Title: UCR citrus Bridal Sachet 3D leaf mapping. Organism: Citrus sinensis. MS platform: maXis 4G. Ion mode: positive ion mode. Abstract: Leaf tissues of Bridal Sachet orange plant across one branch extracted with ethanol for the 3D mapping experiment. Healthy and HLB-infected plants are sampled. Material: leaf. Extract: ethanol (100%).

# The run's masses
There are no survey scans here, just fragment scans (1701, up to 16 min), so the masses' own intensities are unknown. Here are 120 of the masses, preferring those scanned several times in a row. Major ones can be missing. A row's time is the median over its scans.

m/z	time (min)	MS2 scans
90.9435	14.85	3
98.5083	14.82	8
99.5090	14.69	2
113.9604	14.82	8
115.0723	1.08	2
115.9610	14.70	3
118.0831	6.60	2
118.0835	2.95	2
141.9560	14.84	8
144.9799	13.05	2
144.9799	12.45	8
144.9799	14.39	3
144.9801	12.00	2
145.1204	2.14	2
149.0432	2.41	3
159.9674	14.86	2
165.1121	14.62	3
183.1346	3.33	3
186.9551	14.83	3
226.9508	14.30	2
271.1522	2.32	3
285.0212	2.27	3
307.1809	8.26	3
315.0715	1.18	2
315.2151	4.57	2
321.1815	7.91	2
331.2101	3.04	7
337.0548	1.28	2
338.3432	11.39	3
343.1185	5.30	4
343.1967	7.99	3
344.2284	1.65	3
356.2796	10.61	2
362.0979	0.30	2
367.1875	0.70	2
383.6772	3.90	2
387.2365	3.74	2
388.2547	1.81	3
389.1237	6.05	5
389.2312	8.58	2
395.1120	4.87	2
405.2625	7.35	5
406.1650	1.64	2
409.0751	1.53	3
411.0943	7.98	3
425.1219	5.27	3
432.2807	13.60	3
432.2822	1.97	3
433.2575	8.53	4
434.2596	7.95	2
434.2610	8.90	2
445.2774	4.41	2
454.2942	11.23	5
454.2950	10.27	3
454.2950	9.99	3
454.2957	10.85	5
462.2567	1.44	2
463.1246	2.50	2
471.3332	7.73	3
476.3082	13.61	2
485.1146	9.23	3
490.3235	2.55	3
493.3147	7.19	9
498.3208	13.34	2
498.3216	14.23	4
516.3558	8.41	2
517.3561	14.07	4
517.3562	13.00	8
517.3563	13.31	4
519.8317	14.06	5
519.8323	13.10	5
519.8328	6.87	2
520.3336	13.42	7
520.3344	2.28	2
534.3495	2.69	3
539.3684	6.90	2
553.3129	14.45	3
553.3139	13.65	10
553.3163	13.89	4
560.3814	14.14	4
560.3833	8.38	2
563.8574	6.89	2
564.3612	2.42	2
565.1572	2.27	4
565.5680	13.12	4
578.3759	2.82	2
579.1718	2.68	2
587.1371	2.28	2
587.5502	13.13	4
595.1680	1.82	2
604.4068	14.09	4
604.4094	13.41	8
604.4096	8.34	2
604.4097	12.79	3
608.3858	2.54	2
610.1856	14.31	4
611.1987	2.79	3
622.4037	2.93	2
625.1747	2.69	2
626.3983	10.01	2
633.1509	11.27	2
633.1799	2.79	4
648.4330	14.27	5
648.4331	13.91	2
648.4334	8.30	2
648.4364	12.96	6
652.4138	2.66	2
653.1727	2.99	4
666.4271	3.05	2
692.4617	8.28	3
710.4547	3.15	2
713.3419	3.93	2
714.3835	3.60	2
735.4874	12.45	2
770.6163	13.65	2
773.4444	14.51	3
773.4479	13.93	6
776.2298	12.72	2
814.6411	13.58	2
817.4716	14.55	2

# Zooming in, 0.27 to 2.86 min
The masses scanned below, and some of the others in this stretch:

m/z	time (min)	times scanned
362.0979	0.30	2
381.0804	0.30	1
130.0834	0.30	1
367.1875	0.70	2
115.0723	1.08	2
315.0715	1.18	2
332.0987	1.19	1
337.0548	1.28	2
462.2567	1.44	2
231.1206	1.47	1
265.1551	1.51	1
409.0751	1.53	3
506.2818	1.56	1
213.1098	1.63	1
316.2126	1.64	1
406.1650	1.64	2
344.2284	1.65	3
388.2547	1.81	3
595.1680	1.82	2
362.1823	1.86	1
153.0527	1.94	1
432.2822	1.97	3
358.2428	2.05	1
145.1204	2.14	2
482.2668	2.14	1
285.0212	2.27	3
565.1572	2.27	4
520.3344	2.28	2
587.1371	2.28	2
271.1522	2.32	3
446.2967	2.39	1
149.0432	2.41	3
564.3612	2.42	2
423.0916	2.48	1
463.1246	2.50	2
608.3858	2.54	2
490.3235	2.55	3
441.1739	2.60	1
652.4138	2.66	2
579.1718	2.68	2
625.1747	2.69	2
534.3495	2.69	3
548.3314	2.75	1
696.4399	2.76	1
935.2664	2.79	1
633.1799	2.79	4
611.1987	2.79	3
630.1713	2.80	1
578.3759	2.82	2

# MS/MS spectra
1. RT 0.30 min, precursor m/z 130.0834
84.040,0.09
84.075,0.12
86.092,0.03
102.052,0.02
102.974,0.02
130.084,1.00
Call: Losses from the precursor: C2H4 to 102.052, CO2 to 86.092, C2H6O to 84.040.

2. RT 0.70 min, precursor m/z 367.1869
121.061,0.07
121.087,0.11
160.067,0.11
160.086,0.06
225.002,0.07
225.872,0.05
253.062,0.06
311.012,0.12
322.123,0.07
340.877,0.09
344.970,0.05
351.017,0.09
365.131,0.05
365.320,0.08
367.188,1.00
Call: Composition C18H27N2O6+; not identified further. This scan alone may not settle the call.

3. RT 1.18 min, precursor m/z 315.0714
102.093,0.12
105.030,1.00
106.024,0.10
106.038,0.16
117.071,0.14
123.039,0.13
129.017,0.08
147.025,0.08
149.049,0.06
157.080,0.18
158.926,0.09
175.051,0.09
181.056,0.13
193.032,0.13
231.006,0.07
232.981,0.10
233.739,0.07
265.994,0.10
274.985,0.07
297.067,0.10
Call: Composition C13H15O9+; not identified further. This scan alone may not settle the call. Much of the strong signal is not assigned to this ion.

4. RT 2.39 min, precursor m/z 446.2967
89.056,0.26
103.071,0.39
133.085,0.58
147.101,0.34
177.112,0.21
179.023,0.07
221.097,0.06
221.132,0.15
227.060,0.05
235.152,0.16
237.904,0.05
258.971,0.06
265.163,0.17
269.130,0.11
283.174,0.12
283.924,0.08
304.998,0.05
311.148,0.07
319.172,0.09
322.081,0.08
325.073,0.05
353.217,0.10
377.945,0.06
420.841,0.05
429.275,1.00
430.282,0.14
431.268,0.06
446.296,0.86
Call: Tentative composition C19H44NO10+. This scan alone may not settle the call.

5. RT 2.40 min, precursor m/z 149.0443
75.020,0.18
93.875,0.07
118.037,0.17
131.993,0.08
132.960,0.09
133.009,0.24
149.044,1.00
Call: Tentative composition C4H6N4NaO+. This scan alone may not settle the call.

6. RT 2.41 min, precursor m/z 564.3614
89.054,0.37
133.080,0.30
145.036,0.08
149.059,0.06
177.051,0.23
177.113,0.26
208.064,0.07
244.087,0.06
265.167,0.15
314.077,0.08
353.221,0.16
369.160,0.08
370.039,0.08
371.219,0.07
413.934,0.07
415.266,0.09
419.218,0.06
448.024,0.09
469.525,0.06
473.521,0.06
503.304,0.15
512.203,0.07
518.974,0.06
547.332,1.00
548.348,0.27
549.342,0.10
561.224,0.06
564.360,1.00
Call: Likely dodecaethylene glycol, OCCOCCOCCOCCOCCOCCOCCOCCOCCOCCOCCOCCO (C24H50O13, [M+NH4]+). This scan alone may not settle the call. Confidence 0.78.
Possible structures for C24H50O13 [M+NH4]+ (probability):
  dodecaethylene glycol, OCCOCCOCCOCCOCCOCCOCCOCCOCCOCCOCCOCCO: 0.78
  something else: 0.22
Peak assignments:
  149.059 C9H9O2+
  415.266 C22H39O7+
  503.304 C22H47O12+ (piece *OCCOCCOCCOCCOCCOCCOCCOCCOCCOCCOCCO)
  547.332 C24H51O13+ loss of NH3
  564.360 C24H54NO13+ (precursor)

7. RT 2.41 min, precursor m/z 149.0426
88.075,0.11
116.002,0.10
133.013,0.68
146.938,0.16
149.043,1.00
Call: Composition C4H6N4NaO+; not identified further. This scan alone may not settle the call. Confidence 0.90.

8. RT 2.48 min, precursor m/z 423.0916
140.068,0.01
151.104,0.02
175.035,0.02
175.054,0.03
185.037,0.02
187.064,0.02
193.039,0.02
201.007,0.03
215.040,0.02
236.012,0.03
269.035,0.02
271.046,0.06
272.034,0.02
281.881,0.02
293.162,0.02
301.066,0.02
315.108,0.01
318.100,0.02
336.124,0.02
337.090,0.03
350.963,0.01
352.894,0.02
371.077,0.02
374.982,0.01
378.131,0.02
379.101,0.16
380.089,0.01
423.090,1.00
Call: Tentative composition C17H20NaO11+. This scan alone may not settle the call. Confidence 0.82.
Peak assignments:
  175.035 C8H8NaO3+
  215.040 C5H11O9+
  271.046 C11H11O8+
  301.066 C14H14NaO6+
  315.108 C14H19O8+
  379.101 C16H20NaO9+ loss of CO2
  423.090 C17H20NaO11+ (precursor)

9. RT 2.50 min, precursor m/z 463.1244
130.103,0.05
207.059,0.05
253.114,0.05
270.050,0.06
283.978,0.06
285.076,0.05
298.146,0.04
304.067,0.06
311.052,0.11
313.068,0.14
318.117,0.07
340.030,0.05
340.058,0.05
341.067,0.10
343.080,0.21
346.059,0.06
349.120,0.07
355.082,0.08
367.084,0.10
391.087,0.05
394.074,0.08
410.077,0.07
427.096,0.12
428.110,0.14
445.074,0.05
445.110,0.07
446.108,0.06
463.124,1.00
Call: Tentative composition C22H23O11+.

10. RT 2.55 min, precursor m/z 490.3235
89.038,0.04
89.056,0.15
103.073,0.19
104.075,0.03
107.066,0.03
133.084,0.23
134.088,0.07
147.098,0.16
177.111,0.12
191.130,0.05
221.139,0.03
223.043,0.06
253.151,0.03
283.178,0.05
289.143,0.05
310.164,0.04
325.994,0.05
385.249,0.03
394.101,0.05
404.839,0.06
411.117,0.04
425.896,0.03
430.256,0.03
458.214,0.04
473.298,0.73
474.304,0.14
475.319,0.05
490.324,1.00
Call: [M+NH4]+ of C21H44O11; best candidate, uncertain: COCCOCCOCCOCCOCCOCCOCCOCCOCCOCCO. This scan alone may not settle the call. Confidence 0.66.
Possible structures for C21H44O11 [M+NH4]+ (probability):
  COCCOCCOCCOCCOCCOCCOCCOCCOCCOCCO: 0.66
  something else: 0.34
Peak assignments:
  89.038 C7H5+
  221.139 C10H21O5+
  223.043 C7H11O8+
  473.298 C21H45O11+ loss of NH3
  490.324 C21H48NO11+ (precursor)

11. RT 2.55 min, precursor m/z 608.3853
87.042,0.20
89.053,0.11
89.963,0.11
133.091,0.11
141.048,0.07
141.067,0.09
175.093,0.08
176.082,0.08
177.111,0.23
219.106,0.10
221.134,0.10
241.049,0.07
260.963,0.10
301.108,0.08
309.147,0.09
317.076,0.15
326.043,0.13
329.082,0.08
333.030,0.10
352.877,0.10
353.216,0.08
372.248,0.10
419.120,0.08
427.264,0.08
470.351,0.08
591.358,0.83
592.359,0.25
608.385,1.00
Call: Tentative composition C26H58NO14+. This scan alone may not settle the call.

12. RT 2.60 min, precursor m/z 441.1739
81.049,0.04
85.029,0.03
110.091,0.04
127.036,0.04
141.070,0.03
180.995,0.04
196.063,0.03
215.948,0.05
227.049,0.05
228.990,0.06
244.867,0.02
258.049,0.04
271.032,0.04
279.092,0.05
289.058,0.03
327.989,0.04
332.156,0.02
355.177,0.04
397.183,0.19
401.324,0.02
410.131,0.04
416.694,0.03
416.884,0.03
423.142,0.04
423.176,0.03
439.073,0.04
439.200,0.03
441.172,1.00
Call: Tentative composition C19H30NaO10+. This scan alone may not settle the call.

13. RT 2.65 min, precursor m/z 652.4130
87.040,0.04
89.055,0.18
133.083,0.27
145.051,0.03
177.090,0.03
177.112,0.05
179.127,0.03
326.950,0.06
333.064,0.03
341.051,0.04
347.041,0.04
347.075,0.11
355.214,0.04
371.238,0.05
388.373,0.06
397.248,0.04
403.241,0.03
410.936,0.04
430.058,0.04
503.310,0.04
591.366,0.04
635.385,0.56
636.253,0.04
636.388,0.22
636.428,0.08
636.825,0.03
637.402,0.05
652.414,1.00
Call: Tentative composition C28H62NO15+. This scan alone may not settle the call.

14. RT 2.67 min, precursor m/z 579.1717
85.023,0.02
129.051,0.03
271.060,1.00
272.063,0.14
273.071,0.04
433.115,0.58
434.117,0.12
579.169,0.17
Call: Tentatively Isorhoifolin, CC1OC(OCC2OC(Oc3cc(O)c4c(=O)cc(-c5ccc(O)cc5)oc4c3)C(O)C(O)C2O)C(O)C(O)C1O or a related isomer (C27H30O14, [M+H]+). Confidence 0.68.
Peak assignments:
  271.060 C15H11O5+
  433.115 C21H21O10+
  579.169 C27H31O14+ (precursor)

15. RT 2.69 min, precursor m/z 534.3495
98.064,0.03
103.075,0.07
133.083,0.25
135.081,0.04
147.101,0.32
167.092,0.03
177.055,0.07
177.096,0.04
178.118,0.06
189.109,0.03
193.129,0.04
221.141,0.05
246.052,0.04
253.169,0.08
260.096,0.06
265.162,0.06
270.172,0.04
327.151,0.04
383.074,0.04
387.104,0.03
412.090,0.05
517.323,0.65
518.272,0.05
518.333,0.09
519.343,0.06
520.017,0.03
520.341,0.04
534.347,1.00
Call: Tentative composition C23H52NO12+. This scan alone may not settle the call. Confidence 0.81.
Possible structures for C23H48O12 [M+NH4]+ (probability):
  COCCOCCOCCOCCOCCOCCOCCOCCOCCOCCOCCO: 0.27
  OCCOCCOCCOCCCOCCOCCOCCOCCOCCOCCOCCO (in silico): 0.06
  something else: 0.67
Peak assignments:
  103.075 C5H11O2+
  135.081 C9H11O+
  147.101 C7H15O3+
  167.092 C6H15O5+
  177.055 C10H9O3+
  260.096 C7H18NO9+
  265.162 C12H25O6+
  517.323 C23H49O12+ loss of NH3
  534.347 C23H52NO12+ (precursor)

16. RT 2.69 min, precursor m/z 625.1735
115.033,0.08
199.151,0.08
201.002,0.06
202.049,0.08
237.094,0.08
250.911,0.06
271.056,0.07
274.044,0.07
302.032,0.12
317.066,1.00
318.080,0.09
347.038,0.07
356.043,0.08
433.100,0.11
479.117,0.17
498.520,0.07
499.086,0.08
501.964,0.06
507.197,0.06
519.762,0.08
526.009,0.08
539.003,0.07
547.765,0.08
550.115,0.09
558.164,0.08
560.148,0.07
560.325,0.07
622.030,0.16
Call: Tentative composition C28H33O16+. Confidence 0.86. Likely class: Flavonoids.
Peak assignments:
  201.002 C7H5O7+
  237.094 C9H17O7+
  317.066 C16H13O7+
  347.038 C16H11O9+
  433.100 C17H21O13+
  479.117 C22H23O12+

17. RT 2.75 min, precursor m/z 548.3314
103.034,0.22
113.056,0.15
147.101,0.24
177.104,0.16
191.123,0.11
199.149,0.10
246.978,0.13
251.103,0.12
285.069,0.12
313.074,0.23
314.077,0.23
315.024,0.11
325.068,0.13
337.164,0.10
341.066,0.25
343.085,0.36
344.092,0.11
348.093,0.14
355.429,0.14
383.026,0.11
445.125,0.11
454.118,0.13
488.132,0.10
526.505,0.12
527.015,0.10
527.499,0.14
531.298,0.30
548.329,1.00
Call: Not annotated.

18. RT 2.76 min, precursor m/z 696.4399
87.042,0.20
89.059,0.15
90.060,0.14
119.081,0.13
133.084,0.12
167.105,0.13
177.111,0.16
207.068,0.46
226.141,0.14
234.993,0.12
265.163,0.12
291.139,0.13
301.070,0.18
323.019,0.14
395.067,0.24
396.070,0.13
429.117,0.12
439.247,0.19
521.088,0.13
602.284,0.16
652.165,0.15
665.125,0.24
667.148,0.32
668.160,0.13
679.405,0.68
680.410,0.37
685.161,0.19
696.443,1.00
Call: Composition C30H66NO16+; not identified further. This scan alone may not settle the call.

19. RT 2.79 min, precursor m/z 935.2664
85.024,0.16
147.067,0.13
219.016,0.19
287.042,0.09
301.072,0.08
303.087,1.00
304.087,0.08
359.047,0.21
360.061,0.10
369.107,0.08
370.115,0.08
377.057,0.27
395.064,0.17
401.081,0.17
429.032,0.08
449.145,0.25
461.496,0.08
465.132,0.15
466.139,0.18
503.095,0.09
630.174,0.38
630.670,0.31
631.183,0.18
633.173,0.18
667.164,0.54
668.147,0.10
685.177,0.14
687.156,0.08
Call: Tentative composition C39H51O26+. Confidence 0.81.
Peak assignments:
  301.072 C16H13O6+
  303.087 C16H15O6+
  369.107 C24H17O4+
  395.064 C10H19O16+
  465.132 C29H21O6+
  503.095 C27H19O10+
  631.183 C27H35O17+
  667.164 C26H35O20+
  685.177 C26H37O21+
  687.156 C25H35O22+

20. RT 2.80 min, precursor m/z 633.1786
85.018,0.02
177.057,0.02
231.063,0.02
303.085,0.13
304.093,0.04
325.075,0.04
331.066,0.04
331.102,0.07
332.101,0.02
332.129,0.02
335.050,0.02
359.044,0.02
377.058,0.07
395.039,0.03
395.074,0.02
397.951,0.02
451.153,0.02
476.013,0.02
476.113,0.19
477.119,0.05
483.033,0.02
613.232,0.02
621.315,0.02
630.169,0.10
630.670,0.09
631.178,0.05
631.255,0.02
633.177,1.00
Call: Tentative composition C28H34NaO15+. Confidence 0.86.
Possible structures for C28H34O15 [M+Na]+ (probability):
  Hesperidin, COc1ccc(C2CC(=O)c3c(O)cc(OC4OC(COC5OC(C)C(O)C(O)C5O)C(O)C(O)C4O)cc3O2)cc1O: 0.10
  Neohesperidin, COc1ccc(C2CC(=O)c3c(O)cc(OC4OC(CO)C(O)C(O)C4OC4OC(C)C(O)C(O)C4O)cc3O2)cc1O: 0.04
  Clematin, COc1cc(C2CC(=O)c3c(O)cc(OC4OC(COC5OC(C)C(O)C(O)C5O)C(O)C(O)C4O)cc3O2)ccc1O: 0.03
  something else: 0.83
Peak assignments:
  331.066 C13H15O10+
  395.074 C19H16NaO8+
  483.033 C17H16NaO15+
  633.177 C28H34NaO15+ (precursor)

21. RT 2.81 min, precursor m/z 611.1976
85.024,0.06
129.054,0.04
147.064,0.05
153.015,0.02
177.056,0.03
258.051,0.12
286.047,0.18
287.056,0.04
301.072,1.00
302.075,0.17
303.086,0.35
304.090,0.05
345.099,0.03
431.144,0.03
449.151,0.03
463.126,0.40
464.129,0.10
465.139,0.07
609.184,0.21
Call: [M+H]+ of C28H34O15; probably Hesperidin, COc1ccc(C2CC(=O)c3c(O)cc(OC4OC(COC5OC(C)C(O)C(O)C5O)C(O)C(O)C4O)cc3O2)cc1O or a near isomer. Confidence 0.82. Likely class: Flavonoids.
Possible structures for C28H34O15 [M+H]+ (probability):
  Hesperidin, COc1ccc(C2CC(=O)c3c(O)cc(OC4OC(COC5OC(C)C(O)C(O)C5O)C(O)C(O)C4O)cc3O2)cc1O: 0.35
  Neohesperidin, COc1ccc(C2CC(=O)c3c(O)cc(OC4OC(CO)C(O)C(O)C4OC4OC(C)C(O)C(O)C4O)cc3O2)cc1O: 0.04
  Clematin, COc1cc(C2CC(=O)c3c(O)cc(OC4OC(COC5OC(C)C(O)C(O)C5O)C(O)C(O)C4O)cc3O2)ccc1O: 0.04
  COc1ccc(C=CC(=O)c2c(O)cc(OC3OC(CO)C(O)C(O)C3OC3OC(C)C(O)C(O)C3O)cc2O)cc1O: 0.04
  something else: 0.53
Peak assignments:
  129.054 C6H9O3+
  147.064 C6H11O4+
  301.072 C16H13O6+
  303.086 C16H15O6+
  463.126 C22H23O11+
  465.139 C22H25O11+

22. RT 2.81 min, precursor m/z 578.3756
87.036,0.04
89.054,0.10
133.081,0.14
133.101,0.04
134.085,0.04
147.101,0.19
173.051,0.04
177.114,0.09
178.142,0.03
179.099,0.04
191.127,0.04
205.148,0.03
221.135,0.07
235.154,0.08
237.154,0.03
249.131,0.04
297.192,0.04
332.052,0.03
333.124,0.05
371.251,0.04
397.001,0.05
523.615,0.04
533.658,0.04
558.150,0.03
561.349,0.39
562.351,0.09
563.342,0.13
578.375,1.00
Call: Tentative composition C25H56NO13+. This scan alone may not settle the call. Confidence 0.73.
Peak assignments:
  133.101 C10H13+
  147.101 C7H15O3+
  178.142 C8H20NO3+
  191.127 C9H19O4+
  235.154 C11H23O5+
  249.131 C11H21O6+
  297.192 C13H29O7+
  561.349 C25H53O13+ loss of NH3
  578.375 C25H56NO13+ (precursor)

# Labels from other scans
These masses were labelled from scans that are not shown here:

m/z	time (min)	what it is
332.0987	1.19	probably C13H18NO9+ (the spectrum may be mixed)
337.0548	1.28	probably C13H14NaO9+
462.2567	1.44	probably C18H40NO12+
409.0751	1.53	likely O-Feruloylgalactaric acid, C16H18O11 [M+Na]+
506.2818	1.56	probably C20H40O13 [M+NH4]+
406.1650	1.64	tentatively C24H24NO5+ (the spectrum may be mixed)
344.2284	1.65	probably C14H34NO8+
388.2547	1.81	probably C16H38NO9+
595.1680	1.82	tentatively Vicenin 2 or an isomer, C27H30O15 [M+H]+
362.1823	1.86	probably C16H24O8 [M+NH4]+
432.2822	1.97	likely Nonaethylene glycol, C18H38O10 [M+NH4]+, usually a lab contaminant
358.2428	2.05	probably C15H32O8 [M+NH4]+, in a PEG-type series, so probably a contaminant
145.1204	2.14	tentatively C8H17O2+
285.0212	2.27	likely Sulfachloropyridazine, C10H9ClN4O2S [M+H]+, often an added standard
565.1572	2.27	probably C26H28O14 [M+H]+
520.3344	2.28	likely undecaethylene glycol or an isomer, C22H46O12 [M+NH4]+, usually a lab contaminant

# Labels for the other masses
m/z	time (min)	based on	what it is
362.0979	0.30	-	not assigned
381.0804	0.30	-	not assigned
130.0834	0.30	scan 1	not assigned
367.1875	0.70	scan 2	probably C18H27N2O6+
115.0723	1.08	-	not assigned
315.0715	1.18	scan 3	probably C13H15O9+ (the spectrum may be mixed)
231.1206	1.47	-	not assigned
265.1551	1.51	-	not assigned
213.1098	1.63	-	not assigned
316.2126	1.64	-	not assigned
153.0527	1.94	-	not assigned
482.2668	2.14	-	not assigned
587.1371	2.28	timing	probably [M+Na]+ of the molecule that gives 565.1572 (C26H28O14)
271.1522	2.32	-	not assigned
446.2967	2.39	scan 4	tentatively C19H44NO10+, in a PEG-type series, so probably a contaminant
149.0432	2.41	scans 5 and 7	tentatively C4H6N4NaO+
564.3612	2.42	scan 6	likely dodecaethylene glycol, C24H50O13 [M+NH4]+, usually a lab contaminant
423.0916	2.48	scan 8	tentatively C17H20NaO11+
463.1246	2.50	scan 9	tentatively C22H23O11+
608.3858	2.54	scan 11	tentatively C26H58NO14+, in a PEG-type series, so probably a contaminant
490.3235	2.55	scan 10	tentatively COCCOCCOCCOCCOCCOCCOCCOCCOCCOCCO, C21H44O11 [M+NH4]+, usually a lab contaminant
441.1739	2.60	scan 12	tentatively C19H30NaO10+
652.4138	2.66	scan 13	tentatively C28H62NO15+, in a PEG-type series, so probably a contaminant
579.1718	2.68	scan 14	tentatively Isorhoifolin or an isomer, C27H30O14 [M+H]+
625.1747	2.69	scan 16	tentatively C28H33O16+
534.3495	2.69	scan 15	tentatively C23H52NO12+, in a PEG-type series, so probably a contaminant
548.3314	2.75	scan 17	not assigned
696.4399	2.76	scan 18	probably C30H66NO16+, in a PEG-type series, so probably a contaminant
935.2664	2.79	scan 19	tentatively C39H51O26+
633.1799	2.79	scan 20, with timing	probably [M+Na]+ of the molecule that gives 611.1987 (likely Hesperidin or an isomer)
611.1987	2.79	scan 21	likely Hesperidin or an isomer, C28H34O15 [M+H]+
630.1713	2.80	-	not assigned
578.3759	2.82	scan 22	tentatively C25H56NO13+, in a PEG-type series, so probably a contaminant

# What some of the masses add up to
- At 2.27 min, 2 masses probably come from one molecule, C26H28O14: 565.1572 [M+H]+ and 587.1371 [M+Na]+.
- At 2.79 min, 2 masses probably come from one molecule, likely Hesperidin or an isomer (C28H34O15): 611.1987 [M+H]+ and 633.1799 [M+Na]+.